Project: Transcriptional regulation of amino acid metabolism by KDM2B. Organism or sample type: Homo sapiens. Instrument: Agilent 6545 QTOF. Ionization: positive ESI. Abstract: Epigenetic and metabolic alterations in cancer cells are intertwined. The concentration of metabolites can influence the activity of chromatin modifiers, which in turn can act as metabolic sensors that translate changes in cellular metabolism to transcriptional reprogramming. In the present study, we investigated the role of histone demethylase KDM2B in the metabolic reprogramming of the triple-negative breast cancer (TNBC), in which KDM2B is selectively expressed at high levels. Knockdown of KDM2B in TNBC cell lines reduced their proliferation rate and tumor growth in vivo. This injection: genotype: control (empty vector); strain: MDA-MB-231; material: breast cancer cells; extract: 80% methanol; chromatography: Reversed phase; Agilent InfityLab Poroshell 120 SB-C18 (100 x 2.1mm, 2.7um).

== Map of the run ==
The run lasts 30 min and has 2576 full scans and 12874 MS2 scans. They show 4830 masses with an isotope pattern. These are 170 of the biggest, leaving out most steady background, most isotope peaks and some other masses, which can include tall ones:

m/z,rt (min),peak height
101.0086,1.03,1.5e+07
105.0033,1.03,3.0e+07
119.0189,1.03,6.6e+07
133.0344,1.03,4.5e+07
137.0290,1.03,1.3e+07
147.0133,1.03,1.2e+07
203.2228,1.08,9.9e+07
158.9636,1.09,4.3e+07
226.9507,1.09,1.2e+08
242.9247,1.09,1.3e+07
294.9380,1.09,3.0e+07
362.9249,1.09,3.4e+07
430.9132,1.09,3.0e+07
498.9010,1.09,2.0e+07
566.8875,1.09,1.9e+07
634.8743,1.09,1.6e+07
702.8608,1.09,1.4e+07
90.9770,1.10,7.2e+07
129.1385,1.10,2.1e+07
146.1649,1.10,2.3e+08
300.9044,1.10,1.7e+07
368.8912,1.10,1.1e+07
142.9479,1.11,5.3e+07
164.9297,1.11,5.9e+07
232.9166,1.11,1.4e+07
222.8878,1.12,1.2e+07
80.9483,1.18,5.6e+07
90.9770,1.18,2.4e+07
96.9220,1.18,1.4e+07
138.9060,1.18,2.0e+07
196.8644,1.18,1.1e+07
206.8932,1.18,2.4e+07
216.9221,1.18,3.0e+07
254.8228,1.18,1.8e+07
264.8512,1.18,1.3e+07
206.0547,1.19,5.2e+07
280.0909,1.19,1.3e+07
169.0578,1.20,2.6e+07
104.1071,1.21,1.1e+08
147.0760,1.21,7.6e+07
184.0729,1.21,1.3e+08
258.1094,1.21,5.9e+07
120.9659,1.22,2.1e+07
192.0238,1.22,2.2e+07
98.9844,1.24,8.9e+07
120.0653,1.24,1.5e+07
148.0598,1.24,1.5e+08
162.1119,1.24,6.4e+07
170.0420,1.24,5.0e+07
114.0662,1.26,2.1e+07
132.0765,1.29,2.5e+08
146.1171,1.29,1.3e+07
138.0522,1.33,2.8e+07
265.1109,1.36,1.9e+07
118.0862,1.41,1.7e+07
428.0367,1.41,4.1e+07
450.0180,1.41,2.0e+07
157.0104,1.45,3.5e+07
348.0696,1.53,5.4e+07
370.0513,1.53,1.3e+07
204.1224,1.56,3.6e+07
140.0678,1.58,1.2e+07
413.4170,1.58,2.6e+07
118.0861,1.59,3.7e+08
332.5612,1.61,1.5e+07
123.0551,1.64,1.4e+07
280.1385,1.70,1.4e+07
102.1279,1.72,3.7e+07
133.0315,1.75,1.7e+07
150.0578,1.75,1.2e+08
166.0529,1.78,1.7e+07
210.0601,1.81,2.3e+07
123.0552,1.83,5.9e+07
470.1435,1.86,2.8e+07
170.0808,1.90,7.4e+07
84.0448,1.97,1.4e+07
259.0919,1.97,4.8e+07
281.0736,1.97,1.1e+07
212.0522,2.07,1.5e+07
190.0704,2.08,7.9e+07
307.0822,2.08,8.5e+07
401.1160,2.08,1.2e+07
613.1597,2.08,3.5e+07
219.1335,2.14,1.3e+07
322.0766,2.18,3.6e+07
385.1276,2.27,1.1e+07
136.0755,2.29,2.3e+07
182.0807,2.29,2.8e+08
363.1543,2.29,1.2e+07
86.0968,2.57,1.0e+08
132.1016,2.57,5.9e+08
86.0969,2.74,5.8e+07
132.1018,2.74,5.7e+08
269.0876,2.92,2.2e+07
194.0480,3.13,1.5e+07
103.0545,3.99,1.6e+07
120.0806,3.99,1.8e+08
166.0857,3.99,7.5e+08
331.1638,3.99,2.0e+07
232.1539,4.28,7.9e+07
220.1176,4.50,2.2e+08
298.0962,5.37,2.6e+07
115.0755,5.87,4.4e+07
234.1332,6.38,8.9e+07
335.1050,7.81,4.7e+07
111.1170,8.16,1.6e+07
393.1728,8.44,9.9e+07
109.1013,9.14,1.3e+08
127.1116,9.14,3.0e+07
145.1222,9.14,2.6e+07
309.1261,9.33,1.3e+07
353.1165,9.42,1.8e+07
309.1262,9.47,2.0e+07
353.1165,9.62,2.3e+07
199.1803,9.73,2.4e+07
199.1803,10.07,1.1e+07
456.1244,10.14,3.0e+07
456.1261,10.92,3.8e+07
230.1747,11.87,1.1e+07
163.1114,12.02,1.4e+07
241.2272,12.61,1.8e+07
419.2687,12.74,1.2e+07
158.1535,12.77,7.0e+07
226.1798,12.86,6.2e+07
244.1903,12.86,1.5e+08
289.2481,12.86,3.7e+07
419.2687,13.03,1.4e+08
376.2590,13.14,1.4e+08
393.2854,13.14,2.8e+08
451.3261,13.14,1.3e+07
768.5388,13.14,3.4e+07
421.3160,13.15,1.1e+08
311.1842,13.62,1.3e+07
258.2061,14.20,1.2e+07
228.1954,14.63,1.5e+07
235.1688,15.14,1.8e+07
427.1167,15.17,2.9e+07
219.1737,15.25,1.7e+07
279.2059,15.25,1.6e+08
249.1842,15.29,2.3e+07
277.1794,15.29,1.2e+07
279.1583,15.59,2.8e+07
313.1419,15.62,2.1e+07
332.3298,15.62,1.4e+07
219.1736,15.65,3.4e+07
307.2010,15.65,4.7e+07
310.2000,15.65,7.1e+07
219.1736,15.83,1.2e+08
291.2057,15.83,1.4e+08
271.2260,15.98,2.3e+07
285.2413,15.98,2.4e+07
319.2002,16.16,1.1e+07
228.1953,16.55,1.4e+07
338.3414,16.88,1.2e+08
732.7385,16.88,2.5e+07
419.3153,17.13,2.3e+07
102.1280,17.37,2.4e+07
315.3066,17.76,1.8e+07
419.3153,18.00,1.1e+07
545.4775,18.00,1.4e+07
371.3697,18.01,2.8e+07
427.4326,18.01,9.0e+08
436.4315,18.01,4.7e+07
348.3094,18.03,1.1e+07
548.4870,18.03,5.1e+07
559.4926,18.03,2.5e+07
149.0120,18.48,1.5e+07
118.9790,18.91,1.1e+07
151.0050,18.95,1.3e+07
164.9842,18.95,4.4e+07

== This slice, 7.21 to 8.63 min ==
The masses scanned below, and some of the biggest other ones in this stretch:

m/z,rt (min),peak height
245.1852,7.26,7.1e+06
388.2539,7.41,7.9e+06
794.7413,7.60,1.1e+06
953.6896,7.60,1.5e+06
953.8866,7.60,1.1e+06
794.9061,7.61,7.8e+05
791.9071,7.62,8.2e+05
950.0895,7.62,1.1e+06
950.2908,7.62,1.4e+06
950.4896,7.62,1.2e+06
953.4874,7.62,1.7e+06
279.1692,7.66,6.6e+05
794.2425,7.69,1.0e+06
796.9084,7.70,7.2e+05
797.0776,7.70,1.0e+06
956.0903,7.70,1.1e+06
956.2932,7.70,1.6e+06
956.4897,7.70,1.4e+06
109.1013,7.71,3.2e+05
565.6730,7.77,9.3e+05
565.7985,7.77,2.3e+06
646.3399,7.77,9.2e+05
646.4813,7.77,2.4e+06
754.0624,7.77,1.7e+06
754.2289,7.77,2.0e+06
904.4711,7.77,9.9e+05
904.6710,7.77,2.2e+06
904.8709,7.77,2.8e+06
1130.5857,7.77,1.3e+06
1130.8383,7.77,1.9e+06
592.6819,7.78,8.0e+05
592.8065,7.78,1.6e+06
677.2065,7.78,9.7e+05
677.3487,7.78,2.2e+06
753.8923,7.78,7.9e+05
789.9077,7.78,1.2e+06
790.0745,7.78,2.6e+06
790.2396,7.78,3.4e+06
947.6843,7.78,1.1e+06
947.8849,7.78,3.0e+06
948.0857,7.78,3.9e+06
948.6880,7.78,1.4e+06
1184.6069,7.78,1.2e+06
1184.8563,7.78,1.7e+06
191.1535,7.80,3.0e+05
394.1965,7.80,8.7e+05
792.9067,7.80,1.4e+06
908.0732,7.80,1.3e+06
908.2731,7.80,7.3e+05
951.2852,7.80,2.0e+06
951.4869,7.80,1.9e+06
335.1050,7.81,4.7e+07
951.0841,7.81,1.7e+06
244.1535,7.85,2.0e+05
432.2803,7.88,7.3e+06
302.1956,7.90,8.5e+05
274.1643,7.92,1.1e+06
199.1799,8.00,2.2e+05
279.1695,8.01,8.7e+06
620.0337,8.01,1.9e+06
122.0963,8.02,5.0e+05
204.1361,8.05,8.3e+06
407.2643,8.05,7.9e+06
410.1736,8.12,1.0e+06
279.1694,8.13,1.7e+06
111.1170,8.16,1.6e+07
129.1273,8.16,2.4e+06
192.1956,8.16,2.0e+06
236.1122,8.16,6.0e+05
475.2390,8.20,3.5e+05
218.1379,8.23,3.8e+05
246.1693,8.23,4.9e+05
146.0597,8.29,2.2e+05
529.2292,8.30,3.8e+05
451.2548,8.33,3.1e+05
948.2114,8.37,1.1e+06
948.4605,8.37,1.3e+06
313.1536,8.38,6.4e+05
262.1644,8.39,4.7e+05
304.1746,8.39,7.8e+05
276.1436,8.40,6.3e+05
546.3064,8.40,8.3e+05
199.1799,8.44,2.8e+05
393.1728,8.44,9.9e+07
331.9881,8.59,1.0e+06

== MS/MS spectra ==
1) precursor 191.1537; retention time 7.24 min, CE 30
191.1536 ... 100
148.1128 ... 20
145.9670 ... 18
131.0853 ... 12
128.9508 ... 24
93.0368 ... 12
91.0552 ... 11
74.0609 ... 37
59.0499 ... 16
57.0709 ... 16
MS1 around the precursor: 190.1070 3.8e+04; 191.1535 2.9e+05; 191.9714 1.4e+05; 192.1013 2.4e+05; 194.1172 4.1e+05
Fragments with one fitting formula: 148.1128 C10H14N+. No confident formula. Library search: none.

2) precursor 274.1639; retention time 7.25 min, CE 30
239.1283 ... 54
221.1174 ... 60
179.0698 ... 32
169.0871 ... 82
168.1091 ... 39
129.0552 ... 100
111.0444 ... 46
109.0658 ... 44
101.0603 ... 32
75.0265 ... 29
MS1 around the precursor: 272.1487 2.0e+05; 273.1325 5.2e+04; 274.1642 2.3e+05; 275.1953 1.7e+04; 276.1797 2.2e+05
Ion formula probably C13H24NO5+.
Assigned peaks: 101.0603 C5H9O2+ (C8H15NO3 lost); 109.0658 C7H9O+ (C6H15NO4 lost); 111.0444 C6H7O2+ (C7H17NO3 lost); 129.0552 C6H9O3+ (C7H15NO2 lost); 169.0871 C9H13O3+ (C4H11NO2 lost); 221.1174 C13H17O3+ (2 H2O + NH3 lost); 239.1283 C13H19O4+ (H2O + NH3 lost)

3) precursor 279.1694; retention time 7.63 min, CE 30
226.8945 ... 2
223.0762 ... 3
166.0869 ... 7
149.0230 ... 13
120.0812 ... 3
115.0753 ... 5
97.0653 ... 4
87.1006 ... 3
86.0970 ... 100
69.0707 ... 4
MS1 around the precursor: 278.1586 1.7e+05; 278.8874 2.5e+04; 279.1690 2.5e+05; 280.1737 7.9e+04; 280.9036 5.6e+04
C15H23N2O3+; most likely C15H22N2O3 as [M+H]+. No structure assigned. Likely class: Carboxylic acids and derivatives.
Assigned peaks: 86.0970 C5H12N+ (C10H11NO3 lost); 97.0653 C6H9O+ (C9H14N2O2 lost); 115.0753 C6H11O2+ (C9H12N2O lost); 149.0230 C8H5O3+ (C7H18N2 lost); 166.0869 C9H12NO2+ (C6H11NO lost)
Chance of each structure for C15H22N2O3 [M+H]+: H-Ile-Phe, CCC(C)C(N)C(=O)NC(Cc1ccccc1)C(=O)O (0.17); H-Leu-Phe-OH, CC(C)CC(N)C(=O)NC(Cc1ccccc1)C(=O)O (0.06); none of these (0.77)

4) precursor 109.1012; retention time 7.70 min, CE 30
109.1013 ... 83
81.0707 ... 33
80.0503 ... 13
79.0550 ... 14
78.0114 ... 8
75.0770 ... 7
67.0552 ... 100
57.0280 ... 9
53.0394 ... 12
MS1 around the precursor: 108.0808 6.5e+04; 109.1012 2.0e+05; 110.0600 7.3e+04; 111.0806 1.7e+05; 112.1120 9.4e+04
The ion is C8H13+.
Assigned peaks: 53.0394 C4H5+ (C4H8 lost); 67.0552 C5H7+ (C3H6 lost); 79.0550 C6H7+ (C2H6 lost); 81.0707 C6H9+ (C2H4 lost); 109.1013 precursor

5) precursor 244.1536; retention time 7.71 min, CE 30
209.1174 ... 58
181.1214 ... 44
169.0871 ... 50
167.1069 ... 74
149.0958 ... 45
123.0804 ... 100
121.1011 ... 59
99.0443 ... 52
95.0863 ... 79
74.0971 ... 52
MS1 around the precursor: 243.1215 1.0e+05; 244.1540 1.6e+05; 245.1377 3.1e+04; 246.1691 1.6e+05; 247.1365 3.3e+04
The ion is C12H22NO4+.
Assigned peaks: 95.0863 C7H11+ (C5H11NO4 lost); 99.0443 C5H7O2+ (C7H15NO2 lost); 121.1011 C9H13+ (C3H9NO4 lost); 123.0804 C8H11O+ (C4H11NO3 lost); 149.0958 C10H13O+; 167.1069 C10H15O2+ (C2H7NO2 lost); 169.0871 C9H13O3+ (C3H9NO lost); 209.1174 C12H17O3+ (H2O + NH3 lost)

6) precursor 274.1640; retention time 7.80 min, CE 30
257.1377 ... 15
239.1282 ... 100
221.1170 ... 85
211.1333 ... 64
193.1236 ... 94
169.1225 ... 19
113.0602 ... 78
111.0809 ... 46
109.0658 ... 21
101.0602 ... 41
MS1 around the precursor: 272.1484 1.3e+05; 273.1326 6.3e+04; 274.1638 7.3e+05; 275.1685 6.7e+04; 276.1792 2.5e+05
C13H24NO5+; most likely C13H20O5 as [M+NH4]+. No structure assigned.
Assigned peaks: 101.0602 C5H9O2+ (C8H15NO3 lost); 109.0658 C7H9O+ (C6H15NO4 lost); 111.0809 C7H11O+ (C6H13NO4 lost); 113.0602 C6H9O2+ (C7H15NO3 lost); 169.1225 C10H17O2+ (C3H7NO3 lost); 193.1236 C12H17O2+; 211.1333 C12H19O3+ (CH5NO2 lost); 221.1170 C13H17O3+ (2 H2O + NH3 lost); 239.1282 C13H19O4+ (H2O + NH3 lost)
Chance of each structure for C13H20O5 [M+NH4]+: CC1CC(C)(C2OC(=O)C(C)C(O)C2C)OC1=O (0.37); CC(=O)C1(C)CC2(O)CC(C)(C(C)=O)OC2(C)O1 (0.08); none of these (0.55)

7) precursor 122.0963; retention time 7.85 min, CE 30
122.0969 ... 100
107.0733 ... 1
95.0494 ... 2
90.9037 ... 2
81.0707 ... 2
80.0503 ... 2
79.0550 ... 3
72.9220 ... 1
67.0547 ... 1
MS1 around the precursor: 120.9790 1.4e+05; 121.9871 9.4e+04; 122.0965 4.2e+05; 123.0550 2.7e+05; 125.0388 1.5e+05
The ion is C8H12N+.
Assigned peaks: 67.0547 C5H7+ (C3H5N lost); 79.0550 C6H7+ (C2H5N lost); 80.0503 C5H6N+ (C3H6 lost); 81.0707 C6H9+ (C2H3N lost); 107.0733 C7H9N+•; 122.0969 precursor

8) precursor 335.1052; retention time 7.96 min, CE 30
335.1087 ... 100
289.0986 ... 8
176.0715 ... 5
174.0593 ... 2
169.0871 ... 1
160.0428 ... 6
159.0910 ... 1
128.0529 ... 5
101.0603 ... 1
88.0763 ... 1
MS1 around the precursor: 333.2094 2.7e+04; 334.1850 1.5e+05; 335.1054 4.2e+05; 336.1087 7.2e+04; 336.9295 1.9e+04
[M+H]+ of Penicillin G (C16H18N2O4S); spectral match. S1C2C(NC(=O)Cc3ccccc3)C(=O)N2C(C(=O)O)C1(C)C. Belongs to Organic acids and derivatives / Carboxylic acids and derivatives.
Assigned peaks: 128.0529 C6H10NS+; 160.0428 C6H10NO2S+ (C10H9NO2 lost); 174.0593 C7H12NO2S+ (C9H7NO2 lost); 176.0715 C10H10NO2+ (C6H9NO2S lost); 335.1087 precursor

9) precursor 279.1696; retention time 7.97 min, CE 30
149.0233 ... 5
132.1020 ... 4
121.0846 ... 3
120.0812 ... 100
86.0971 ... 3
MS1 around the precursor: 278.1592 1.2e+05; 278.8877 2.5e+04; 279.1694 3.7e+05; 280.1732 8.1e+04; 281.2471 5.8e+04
C15H22N2O3, seen as [M+H]+. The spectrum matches H-Phe-Leu-OH, CC(C)CC(NC(=O)C(N)Cc1ccccc1)C(=O)O (MSI level 2). Alternative with the same formula: Phenylalanylisoleucine (CCC(C)C(NC(=O)C(N)Cc1ccccc1)C(=O)O). Belongs to Carboxylic acids and derivatives.
Assigned peaks: 86.0971 C5H12N+ (C10H11NO3 lost); 120.0812 C8H10N+ (C7H13NO3 lost); 132.1020 C6H14NO2+ (C9H9NO lost)

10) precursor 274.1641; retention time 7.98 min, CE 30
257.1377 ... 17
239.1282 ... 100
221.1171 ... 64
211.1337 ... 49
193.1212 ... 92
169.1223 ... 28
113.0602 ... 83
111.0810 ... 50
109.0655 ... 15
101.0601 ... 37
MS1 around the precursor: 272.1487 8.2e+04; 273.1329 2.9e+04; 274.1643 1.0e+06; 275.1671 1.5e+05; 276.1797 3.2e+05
C13H24NO5+; most likely C13H20O5 as [M+NH4]+. No structure assigned.
Assigned peaks: 101.0601 C5H9O2+ (C8H15NO3 lost); 109.0655 C7H9O+ (C6H15NO4 lost); 111.0810 C7H11O+ (C6H13NO4 lost); 113.0602 C6H9O2+ (C7H15NO3 lost); 169.1223 C10H17O2+ (C3H7NO3 lost); 211.1337 C12H19O3+ (CH5NO2 lost); 221.1171 C13H17O3+ (2 H2O + NH3 lost); 239.1282 C13H19O4+ (H2O + NH3 lost)
Chance of each structure for C13H20O5 [M+NH4]+: CC1CC(C)(C2OC(=O)C(C)C(O)C2C)OC1=O (0.37); CC(=O)C1(C)CC2(O)CC(C)(C(C)=O)OC2(C)O1 (0.08); none of these (0.55)

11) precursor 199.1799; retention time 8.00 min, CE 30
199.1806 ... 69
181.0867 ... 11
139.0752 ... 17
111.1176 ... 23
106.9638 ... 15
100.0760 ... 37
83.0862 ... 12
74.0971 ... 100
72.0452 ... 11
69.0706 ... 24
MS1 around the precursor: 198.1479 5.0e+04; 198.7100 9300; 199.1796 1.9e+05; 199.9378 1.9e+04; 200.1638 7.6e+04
C11H23N2O+; most likely C11H22N2O as [M+H]+. No structure assigned. Likely class: Organic carbonic acids and derivatives.
Assigned peaks: 69.0706 C5H9+ (C6H14N2O lost); 72.0452 C3H6NO+ (C8H17N lost); 74.0971 C4H12N+ (C7H11NO lost); 83.0862 C6H11+ (C5H12N2O lost); 100.0760 C5H10NO+ (C6H13N lost); 111.1176 C8H15+ (C3H8N2O lost); 199.1806 precursor
Chance of each structure for C11H22N2O [M+H]+: 3-cyclohexyl-1,1-diethylurea, CCN(CC)C(=O)NC1CCCCC1 (0.16); none of these (0.84)

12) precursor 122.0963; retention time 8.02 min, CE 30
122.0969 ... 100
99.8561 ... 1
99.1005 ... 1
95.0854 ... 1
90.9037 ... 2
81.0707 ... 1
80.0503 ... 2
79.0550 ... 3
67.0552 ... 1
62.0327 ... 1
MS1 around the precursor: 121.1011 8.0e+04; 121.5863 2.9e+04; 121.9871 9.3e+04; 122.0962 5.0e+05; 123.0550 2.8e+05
The ion is C8H12N+.
Assigned peaks: 67.0552 C5H7+ (C3H5N lost); 79.0550 C6H7+ (C2H5N lost); 80.0503 C5H6N+ (C3H6 lost); 81.0707 C6H9+ (C2H3N lost); 95.0854 C7H11+ (HCN lost); 122.0969 precursor

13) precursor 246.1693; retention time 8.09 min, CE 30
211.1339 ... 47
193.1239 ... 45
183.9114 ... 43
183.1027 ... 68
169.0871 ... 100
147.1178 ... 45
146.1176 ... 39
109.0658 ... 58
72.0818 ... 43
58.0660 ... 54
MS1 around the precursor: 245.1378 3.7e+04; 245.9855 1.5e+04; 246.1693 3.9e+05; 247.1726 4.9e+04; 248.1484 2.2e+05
The ion is C12H24NO4+.
Assigned peaks: 109.0658 C7H9O+; 147.1178 C11H15+; 169.0871 C9H13O3+; 183.1027 C10H15O3+; 193.1239 C12H17O2+ (2 H2O + NH3 lost); 211.1339 C12H19O3+ (H2O + NH3 lost)

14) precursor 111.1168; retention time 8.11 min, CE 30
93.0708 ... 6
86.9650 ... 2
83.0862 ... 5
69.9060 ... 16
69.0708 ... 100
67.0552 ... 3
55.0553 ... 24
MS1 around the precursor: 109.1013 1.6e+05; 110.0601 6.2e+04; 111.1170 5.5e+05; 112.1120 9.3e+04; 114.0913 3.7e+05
The ion is C8H15+.
Assigned peaks: 55.0553 C4H7+ (C4H8 lost); 69.0708 C5H9+ (C3H6 lost); 83.0862 C6H11+ (C2H4 lost)

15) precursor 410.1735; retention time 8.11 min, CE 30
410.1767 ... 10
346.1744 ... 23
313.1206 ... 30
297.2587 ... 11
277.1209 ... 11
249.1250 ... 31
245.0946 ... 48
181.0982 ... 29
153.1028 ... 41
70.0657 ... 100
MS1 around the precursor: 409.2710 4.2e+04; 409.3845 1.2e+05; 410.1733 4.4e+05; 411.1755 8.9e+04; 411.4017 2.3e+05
C19H28N3O5S+; most likely C19H27N3O5S as [M+H]+. No structure assigned. Likely class: Polypeptides.
Assigned peaks: 70.0657 C4H8N+; 153.1028 C8H13N2O+; 181.0982 C9H13N2O2+; 249.1250 C13H17N2O3+ (C6H11NO2S lost); 277.1209 C17H15N3O+•; 410.1767 precursor
Chance of each structure for C19H27N3O5S [M+H]+: CS(=O)CCC(NC(=O)C1CCCN1)C(=O)NC(Cc1ccccc1)C(=O)O (in silico) (0.22); none of these (0.78)

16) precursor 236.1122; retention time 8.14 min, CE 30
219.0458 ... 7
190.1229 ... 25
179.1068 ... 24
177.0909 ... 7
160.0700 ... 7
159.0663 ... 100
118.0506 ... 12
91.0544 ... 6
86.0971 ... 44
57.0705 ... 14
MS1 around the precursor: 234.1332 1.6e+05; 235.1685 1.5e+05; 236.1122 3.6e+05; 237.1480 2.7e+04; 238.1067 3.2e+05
The ion is C9H18NO6+.
Assigned peaks: 57.0705 C4H9+ (C5H9NO6 lost); 91.0544 C7H7+; 159.0663 C7H11O4+ (C2H7NO2 lost)

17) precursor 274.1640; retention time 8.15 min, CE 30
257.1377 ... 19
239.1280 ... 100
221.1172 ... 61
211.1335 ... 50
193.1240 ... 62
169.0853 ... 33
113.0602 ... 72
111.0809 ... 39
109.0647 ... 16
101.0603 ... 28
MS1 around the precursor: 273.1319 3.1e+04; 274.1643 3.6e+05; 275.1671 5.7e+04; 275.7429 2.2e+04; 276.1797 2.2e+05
C13H24NO5+; most likely C13H20O5 as [M+NH4]+. No structure assigned.
Assigned peaks: 101.0603 C5H9O2+ (C8H15NO3 lost); 109.0647 C7H9O+ (C6H15NO4 lost); 111.0809 C7H11O+ (C6H13NO4 lost); 113.0602 C6H9O2+ (C7H15NO3 lost); 211.1335 C12H19O3+ (CH5NO2 lost); 221.1172 C13H17O3+ (2 H2O + NH3 lost); 239.1280 C13H19O4+ (H2O + NH3 lost)
Chance of each structure for C13H20O5 [M+NH4]+: CC1CC(C)(C2OC(=O)C(C)C(O)C2C)OC1=O (0.37); CC(=O)C1(C)CC2(O)CC(C)(C(C)=O)OC2(C)O1 (0.08); none of these (0.55)

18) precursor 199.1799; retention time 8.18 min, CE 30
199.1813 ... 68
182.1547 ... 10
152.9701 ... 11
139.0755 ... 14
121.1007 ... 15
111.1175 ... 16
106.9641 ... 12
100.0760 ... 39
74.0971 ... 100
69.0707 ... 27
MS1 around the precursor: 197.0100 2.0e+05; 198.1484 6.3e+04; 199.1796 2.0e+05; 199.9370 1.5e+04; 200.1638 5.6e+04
C11H23N2O+; most likely C11H22N2O as [M+H]+. No structure assigned. Likely class: Organic carbonic acids and derivatives.
Assigned peaks: 69.0707 C5H9+ (C6H14N2O lost); 74.0971 C4H12N+ (C7H11NO lost); 100.0760 C5H10NO+ (C6H13N lost); 111.1175 C8H15+ (C3H8N2O lost); 121.1007 C9H13+; 182.1547 C11H20NO+ (NH3 lost); 199.1813 precursor
Chance of each structure for C11H22N2O [M+H]+: 3-cyclohexyl-1,1-diethylurea, CCN(CC)C(=O)NC1CCCCC1 (0.16); none of these (0.84)

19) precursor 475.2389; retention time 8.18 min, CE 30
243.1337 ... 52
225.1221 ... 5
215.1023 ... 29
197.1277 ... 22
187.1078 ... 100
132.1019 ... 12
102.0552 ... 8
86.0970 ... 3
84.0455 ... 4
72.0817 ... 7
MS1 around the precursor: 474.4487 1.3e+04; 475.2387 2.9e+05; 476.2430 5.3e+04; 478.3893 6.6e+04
The ion is C20H35N4O9+. Likely class: Polypeptides.
Assigned peaks: 72.0817 C4H10N+; 102.0552 C4H8NO2+; 132.1019 C6H14NO2+; 187.1078 C8H15N2O3+

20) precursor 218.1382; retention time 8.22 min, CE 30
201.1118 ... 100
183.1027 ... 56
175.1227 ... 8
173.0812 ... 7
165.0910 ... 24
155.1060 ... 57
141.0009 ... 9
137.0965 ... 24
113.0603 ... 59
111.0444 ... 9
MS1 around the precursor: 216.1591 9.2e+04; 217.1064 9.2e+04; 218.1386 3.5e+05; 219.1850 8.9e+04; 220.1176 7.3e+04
C10H20NO4+; most likely C10H16O4 as [M+NH4]+. No structure assigned.
Assigned peaks: 111.0444 C6H7O2+; 113.0603 C6H9O2+ (C4H11NO2 lost); 137.0965 C9H13O+; 165.0910 C10H13O2+ (2 H2O + NH3 lost); 173.0812 C8H13O4+ (C2H7N lost); 183.1027 C10H15O3+ (H2O + NH3 lost); 201.1118 C10H17O4+ (NH3 lost)

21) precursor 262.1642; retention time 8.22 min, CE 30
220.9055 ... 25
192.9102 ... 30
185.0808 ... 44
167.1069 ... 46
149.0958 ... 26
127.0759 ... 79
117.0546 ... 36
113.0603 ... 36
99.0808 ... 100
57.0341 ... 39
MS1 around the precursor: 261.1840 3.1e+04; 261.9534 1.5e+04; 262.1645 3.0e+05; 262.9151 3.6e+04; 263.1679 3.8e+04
C12H24NO5+; most likely C12H20O5 as [M+NH4]+. No structure assigned.
Assigned peaks: 57.0341 C3H5O+; 99.0808 C6H11O+ (C6H13NO4 lost); 113.0603 C6H9O2+ (C6H15NO3 lost); 117.0546 C5H9O3+ (C7H15NO2 lost); 127.0759 C7H11O2+ (C5H13NO3 lost); 149.0958 C10H13O+; 167.1069 C10H15O2+; 185.0808 C9H13O4+

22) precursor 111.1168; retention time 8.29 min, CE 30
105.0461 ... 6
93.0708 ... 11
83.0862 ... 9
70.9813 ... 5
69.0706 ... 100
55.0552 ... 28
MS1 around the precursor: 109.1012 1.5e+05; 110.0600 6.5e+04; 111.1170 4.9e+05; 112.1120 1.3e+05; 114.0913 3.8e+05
The ion is C8H15+.
Assigned peaks: 55.0552 C4H7+ (C4H8 lost); 69.0706 C5H9+ (C3H6 lost); 83.0862 C6H11+ (C2H4 lost)

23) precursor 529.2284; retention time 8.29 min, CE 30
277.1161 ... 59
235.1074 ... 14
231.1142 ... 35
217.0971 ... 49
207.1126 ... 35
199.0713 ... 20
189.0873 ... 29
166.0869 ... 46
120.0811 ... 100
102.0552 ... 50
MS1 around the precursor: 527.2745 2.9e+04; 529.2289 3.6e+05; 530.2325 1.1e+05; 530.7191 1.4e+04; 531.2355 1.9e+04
C26H33N4O8+; most likely C26H32N4O8 as [M+H]+. No structure assigned. Likely class: Polypeptides.
Assigned peaks: 102.0552 C4H8NO2+; 120.0811 C8H10N+; 166.0869 C9H12NO2+; 189.0873 C7H13N2O4+; 199.0713 C8H11N2O4+; 207.1126 C11H15N2O2+; 217.0971 C12H13N2O2+; 231.1142 C13H15N2O2+; 277.1161 C9H17N4O6+
Chance of each structure for C26H32N4O8 [M+H]+: NC(Cc1ccccc1)C(=O)NC(CO)C(=O)NC(CCC(=O)O)C(=O)NC(Cc1ccccc1)C(=O)O (in silico) (0.07); NC(CCC(=O)O)C(=O)NC(Cc1ccccc1)C(=O)NC(CO)C(=O)NC(Cc1ccccc1)C(=O)O (in silico) (0.04); NC(Cc1ccccc1)C(=O)NC(CCC(=O)O)C(=O)NC(CO)C(=O)NC(Cc1ccccc1)C(=O)O (in silico) (0.03); none of these (0.86)

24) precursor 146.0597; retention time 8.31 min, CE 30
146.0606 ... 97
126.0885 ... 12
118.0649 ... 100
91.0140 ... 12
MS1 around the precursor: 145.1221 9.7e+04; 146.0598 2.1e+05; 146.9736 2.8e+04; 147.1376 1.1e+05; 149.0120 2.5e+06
The ion is C9H8NO+.
Assigned peaks: 118.0649 C8H8N+ (CO lost); 146.0606 precursor

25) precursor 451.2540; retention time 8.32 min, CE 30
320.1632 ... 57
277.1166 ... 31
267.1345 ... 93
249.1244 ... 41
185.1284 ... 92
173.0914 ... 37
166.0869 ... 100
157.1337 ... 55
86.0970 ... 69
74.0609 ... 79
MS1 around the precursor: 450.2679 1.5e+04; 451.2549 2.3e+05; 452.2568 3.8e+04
C22H35N4O6+; most likely C22H34N4O6 as [M+H]+. No structure assigned.
Assigned peaks: 74.0609 C3H8NO+; 86.0970 C5H12N+; 157.1337 C8H17N2O+; 166.0869 C9H12NO2+; 185.1284 C9H17N2O2+; 249.1244 C13H17N2O3+; 267.1345 C13H19N2O4+ (C9H16N2O2 lost)

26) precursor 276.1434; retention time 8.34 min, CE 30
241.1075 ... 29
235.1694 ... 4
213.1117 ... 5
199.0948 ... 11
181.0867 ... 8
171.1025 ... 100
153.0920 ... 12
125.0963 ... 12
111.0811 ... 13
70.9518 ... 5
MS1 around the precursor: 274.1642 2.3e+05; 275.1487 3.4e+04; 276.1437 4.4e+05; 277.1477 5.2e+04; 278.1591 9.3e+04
C12H22NO6+; most likely C12H18O6 as [M+NH4]+. No structure assigned.
Assigned peaks: 111.0811 C7H11O+ (C5H11NO5 lost); 125.0963 C8H13O+ (C4H9NO5 lost); 153.0920 C9H13O2+ (C3H9NO4 lost); 171.1025 C9H15O3+ (C3H7NO3 lost); 181.0867 C10H13O3+; 241.1075 C12H17O5+ (H2O + NH3 lost)

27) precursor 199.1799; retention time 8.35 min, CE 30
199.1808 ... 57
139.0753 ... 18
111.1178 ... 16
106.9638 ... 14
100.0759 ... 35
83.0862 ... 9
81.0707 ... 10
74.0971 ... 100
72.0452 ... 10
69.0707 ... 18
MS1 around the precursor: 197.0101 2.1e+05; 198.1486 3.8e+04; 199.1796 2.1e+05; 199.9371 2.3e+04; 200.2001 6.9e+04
C11H23N2O+; most likely C11H22N2O as [M+H]+. No structure assigned. Likely class: Organic carbonic acids and derivatives.
Assigned peaks: 69.0707 C5H9+ (C6H14N2O lost); 72.0452 C3H6NO+ (C8H17N lost); 74.0971 C4H12N+ (C7H11NO lost); 81.0707 C6H9+ (C5H14N2O lost); 83.0862 C6H11+ (C5H12N2O lost); 100.0759 C5H10NO+ (C6H13N lost); 111.1178 C8H15+ (C3H8N2O lost); 199.1808 precursor
Chance of each structure for C11H22N2O [M+H]+: 3-cyclohexyl-1,1-diethylurea, CCN(CC)C(=O)NC1CCCCC1 (0.17); none of these (0.83)

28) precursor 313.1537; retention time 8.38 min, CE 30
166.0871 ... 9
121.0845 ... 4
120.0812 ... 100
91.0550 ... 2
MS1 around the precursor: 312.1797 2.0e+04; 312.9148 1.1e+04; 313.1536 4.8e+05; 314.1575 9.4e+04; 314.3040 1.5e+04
[M+H]+ of C18H20N2O3: Phe-Phe, NC(Cc1ccccc1)C(=O)NC(Cc1ccccc1)C(=O)O, or an isomer much like it. Likely class: Carboxylic acids and derivatives.
Assigned peaks: 120.0812 C8H10N+ (C10H11NO3 lost); 166.0871 C9H12NO2+ (C9H9NO lost)

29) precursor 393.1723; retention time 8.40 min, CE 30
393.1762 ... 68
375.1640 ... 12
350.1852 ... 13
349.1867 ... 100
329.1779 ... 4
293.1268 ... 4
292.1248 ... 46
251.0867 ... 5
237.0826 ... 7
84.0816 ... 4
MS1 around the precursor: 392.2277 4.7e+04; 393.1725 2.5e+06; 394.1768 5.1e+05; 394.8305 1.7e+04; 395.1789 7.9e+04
[M+H]+ of Sparfloxacin (C19H22F2N4O3); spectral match. CC1CN(c2c(F)c(N)c3c(=O)c(C(=O)O)cn(C4CC4)c3c2F)CC(C)N1 Isomers are not excluded. Belongs to Organoheterocyclic compounds / Quinolines and derivatives.
Assigned peaks: 84.0816 C5H10N+; 251.0867 C17H12FO+; 292.1248 C18H15FN3+; 329.1779 C18H22FN4O+ (CHFO2 lost); 375.1640 C19H21F2N4O2+ (H2O lost); 393.1762 precursor

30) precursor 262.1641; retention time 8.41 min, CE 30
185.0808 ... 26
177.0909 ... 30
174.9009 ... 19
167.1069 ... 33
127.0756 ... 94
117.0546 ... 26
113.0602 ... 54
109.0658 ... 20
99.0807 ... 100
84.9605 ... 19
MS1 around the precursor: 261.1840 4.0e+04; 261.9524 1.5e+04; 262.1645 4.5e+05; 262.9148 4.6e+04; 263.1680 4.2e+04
C12H24NO5+; most likely C12H20O5 as [M+NH4]+. No structure assigned.
Assigned peaks: 99.0807 C6H11O+ (C6H13NO4 lost); 109.0658 C7H9O+; 113.0602 C6H9O2+ (C6H15NO3 lost); 117.0546 C5H9O3+ (C7H15NO2 lost); 127.0756 C7H11O2+ (C5H13NO3 lost); 167.1069 C10H15O2+; 177.0909 C11H13O2+; 185.0808 C9H13O4+

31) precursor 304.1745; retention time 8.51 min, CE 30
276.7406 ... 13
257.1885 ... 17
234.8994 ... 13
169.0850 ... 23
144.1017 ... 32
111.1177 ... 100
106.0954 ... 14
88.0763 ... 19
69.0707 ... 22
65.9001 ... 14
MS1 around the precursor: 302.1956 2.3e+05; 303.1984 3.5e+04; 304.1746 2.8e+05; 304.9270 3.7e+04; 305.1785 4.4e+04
The ion is C14H26NO6+.
Assigned peaks: 69.0707 C5H9+; 88.0763 C4H10NO+; 111.1177 C8H15+ (C6H11NO6 lost); 144.1017 C7H14NO2+ (C7H12O4 lost)

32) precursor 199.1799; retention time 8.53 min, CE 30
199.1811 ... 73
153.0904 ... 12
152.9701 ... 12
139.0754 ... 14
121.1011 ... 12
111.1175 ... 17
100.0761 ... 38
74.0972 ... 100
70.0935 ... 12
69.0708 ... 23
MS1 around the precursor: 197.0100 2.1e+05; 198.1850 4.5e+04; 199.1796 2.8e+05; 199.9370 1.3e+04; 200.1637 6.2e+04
C11H23N2O+; most likely C11H22N2O as [M+H]+. No structure assigned. Likely class: Organic carbonic acids and derivatives.
Assigned peaks: 69.0708 C5H9+ (C6H14N2O lost); 74.0972 C4H12N+ (C7H11NO lost); 100.0761 C5H10NO+ (C6H13N lost); 111.1175 C8H15+ (C3H8N2O lost); 121.1011 C9H13+; 199.1811 precursor
Chance of each structure for C11H22N2O [M+H]+: 3-cyclohexyl-1,1-diethylurea, CCN(CC)C(=O)NC1CCCCC1 (0.16); none of these (0.84)

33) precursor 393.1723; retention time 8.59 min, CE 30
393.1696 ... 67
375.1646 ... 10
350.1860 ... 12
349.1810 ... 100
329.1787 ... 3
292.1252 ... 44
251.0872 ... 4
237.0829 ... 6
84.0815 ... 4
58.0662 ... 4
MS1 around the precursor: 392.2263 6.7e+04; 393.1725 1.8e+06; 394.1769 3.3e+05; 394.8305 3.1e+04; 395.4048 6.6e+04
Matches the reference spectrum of Sparfloxacin. Formula C19H22F2N4O3, ion [M+H]+, structure CC1CN(c2c(F)c(N)c3c(=O)c(C(=O)O)cn(C4CC4)c3c2F)CC(C)N1. Class: Organoheterocyclic compounds / Quinolines and derivatives.
Assigned peaks: 58.0662 C3H8N+; 84.0815 C5H10N+; 251.0872 C17H12FO+; 292.1252 C18H15FN3+; 375.1646 C19H21F2N4O2+ (H2O lost)

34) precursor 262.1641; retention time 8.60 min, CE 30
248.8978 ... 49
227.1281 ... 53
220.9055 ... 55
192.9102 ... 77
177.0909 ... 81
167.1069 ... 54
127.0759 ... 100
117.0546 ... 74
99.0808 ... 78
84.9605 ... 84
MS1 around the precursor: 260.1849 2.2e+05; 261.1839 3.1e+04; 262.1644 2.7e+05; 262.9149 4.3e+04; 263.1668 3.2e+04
The ion is C12H24NO5+.
Assigned peaks: 99.0808 C6H11O+ (C6H13NO4 lost); 117.0546 C5H9O3+ (C7H15NO2 lost); 127.0759 C7H11O2+ (C5H13NO3 lost); 167.1069 C10H15O2+; 177.0909 C11H13O2+; 227.1281 C12H19O4+ (H2O + NH3 lost)

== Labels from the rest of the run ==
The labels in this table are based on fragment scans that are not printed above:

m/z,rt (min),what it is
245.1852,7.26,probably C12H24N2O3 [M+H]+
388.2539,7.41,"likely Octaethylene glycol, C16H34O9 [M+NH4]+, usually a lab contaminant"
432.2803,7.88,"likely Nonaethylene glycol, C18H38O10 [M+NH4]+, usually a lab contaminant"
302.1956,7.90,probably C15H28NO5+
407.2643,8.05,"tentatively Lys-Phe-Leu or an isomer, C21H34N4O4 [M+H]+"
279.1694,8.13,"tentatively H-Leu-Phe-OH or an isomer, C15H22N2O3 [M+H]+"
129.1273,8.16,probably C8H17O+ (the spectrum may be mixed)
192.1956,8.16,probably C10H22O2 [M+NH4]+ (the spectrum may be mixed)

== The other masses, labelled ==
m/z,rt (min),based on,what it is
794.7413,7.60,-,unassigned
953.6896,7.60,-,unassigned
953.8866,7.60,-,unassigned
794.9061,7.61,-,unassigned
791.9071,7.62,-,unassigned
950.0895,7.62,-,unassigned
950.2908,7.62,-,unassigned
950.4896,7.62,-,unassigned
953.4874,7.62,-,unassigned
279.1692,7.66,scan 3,probably C15H22N2O3 [M+H]+
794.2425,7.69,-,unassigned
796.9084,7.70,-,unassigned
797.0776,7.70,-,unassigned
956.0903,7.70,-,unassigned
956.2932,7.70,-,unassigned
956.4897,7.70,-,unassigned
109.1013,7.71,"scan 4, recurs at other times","C8H13+ (perhaps background, or a peak's tail)"
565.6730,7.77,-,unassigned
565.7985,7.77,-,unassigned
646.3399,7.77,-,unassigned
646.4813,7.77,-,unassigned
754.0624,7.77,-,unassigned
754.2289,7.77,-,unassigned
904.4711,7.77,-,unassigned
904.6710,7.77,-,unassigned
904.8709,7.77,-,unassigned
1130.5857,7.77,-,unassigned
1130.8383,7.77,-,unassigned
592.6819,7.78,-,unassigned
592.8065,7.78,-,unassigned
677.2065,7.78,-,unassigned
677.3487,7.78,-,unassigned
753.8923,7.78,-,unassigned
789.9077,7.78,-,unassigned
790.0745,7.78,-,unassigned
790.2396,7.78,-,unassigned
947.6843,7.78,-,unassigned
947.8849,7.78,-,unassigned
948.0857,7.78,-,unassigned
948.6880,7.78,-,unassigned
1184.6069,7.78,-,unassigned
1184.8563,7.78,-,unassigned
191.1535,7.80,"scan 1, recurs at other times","unassigned (perhaps background, or a peak's tail)"
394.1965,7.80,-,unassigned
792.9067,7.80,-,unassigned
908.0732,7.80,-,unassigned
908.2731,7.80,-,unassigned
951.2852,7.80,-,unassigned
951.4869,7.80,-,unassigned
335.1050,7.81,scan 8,"putatively Penicillin G, C16H18N2O4S [M+H]+"
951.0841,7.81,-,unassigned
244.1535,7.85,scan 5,C12H22NO4+
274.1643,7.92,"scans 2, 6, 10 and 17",probably C13H20O5 [M+NH4]+
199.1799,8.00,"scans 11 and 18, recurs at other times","probably C11H22N2O [M+H]+ (perhaps background, or a peak's tail)"
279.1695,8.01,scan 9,"putatively H-Phe-Leu-OH or an isomer, C15H22N2O3 [M+H]+"
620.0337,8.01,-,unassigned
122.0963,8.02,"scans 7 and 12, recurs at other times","C8H12N+ (perhaps background, or a peak's tail)"
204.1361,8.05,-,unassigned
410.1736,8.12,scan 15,probably C19H27N3O5S [M+H]+
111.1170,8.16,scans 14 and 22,C8H15+
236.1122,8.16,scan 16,C9H18NO6+
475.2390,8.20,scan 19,C20H35N4O9+
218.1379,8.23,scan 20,probably C10H16O4 [M+NH4]+
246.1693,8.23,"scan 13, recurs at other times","C12H24NO4+ (perhaps background, or a peak's tail)"
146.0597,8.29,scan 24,C9H8NO+
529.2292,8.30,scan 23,probably C26H32N4O8 [M+H]+
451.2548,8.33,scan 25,probably C22H34N4O6 [M+H]+
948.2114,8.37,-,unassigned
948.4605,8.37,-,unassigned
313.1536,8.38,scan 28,"Phe-Phe or an isomer, C18H20N2O3 [M+H]+"
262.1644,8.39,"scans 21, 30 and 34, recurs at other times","probably C12H20O5 [M+NH4]+ (perhaps background, or a peak's tail)"
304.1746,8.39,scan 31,C14H26NO6+
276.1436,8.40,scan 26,probably C12H18O6 [M+NH4]+
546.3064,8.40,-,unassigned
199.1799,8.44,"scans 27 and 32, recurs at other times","probably C11H22N2O [M+H]+ (perhaps background, or a peak's tail)"
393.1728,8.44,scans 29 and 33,"putatively Sparfloxacin, C19H22F2N4O3 [M+H]+"
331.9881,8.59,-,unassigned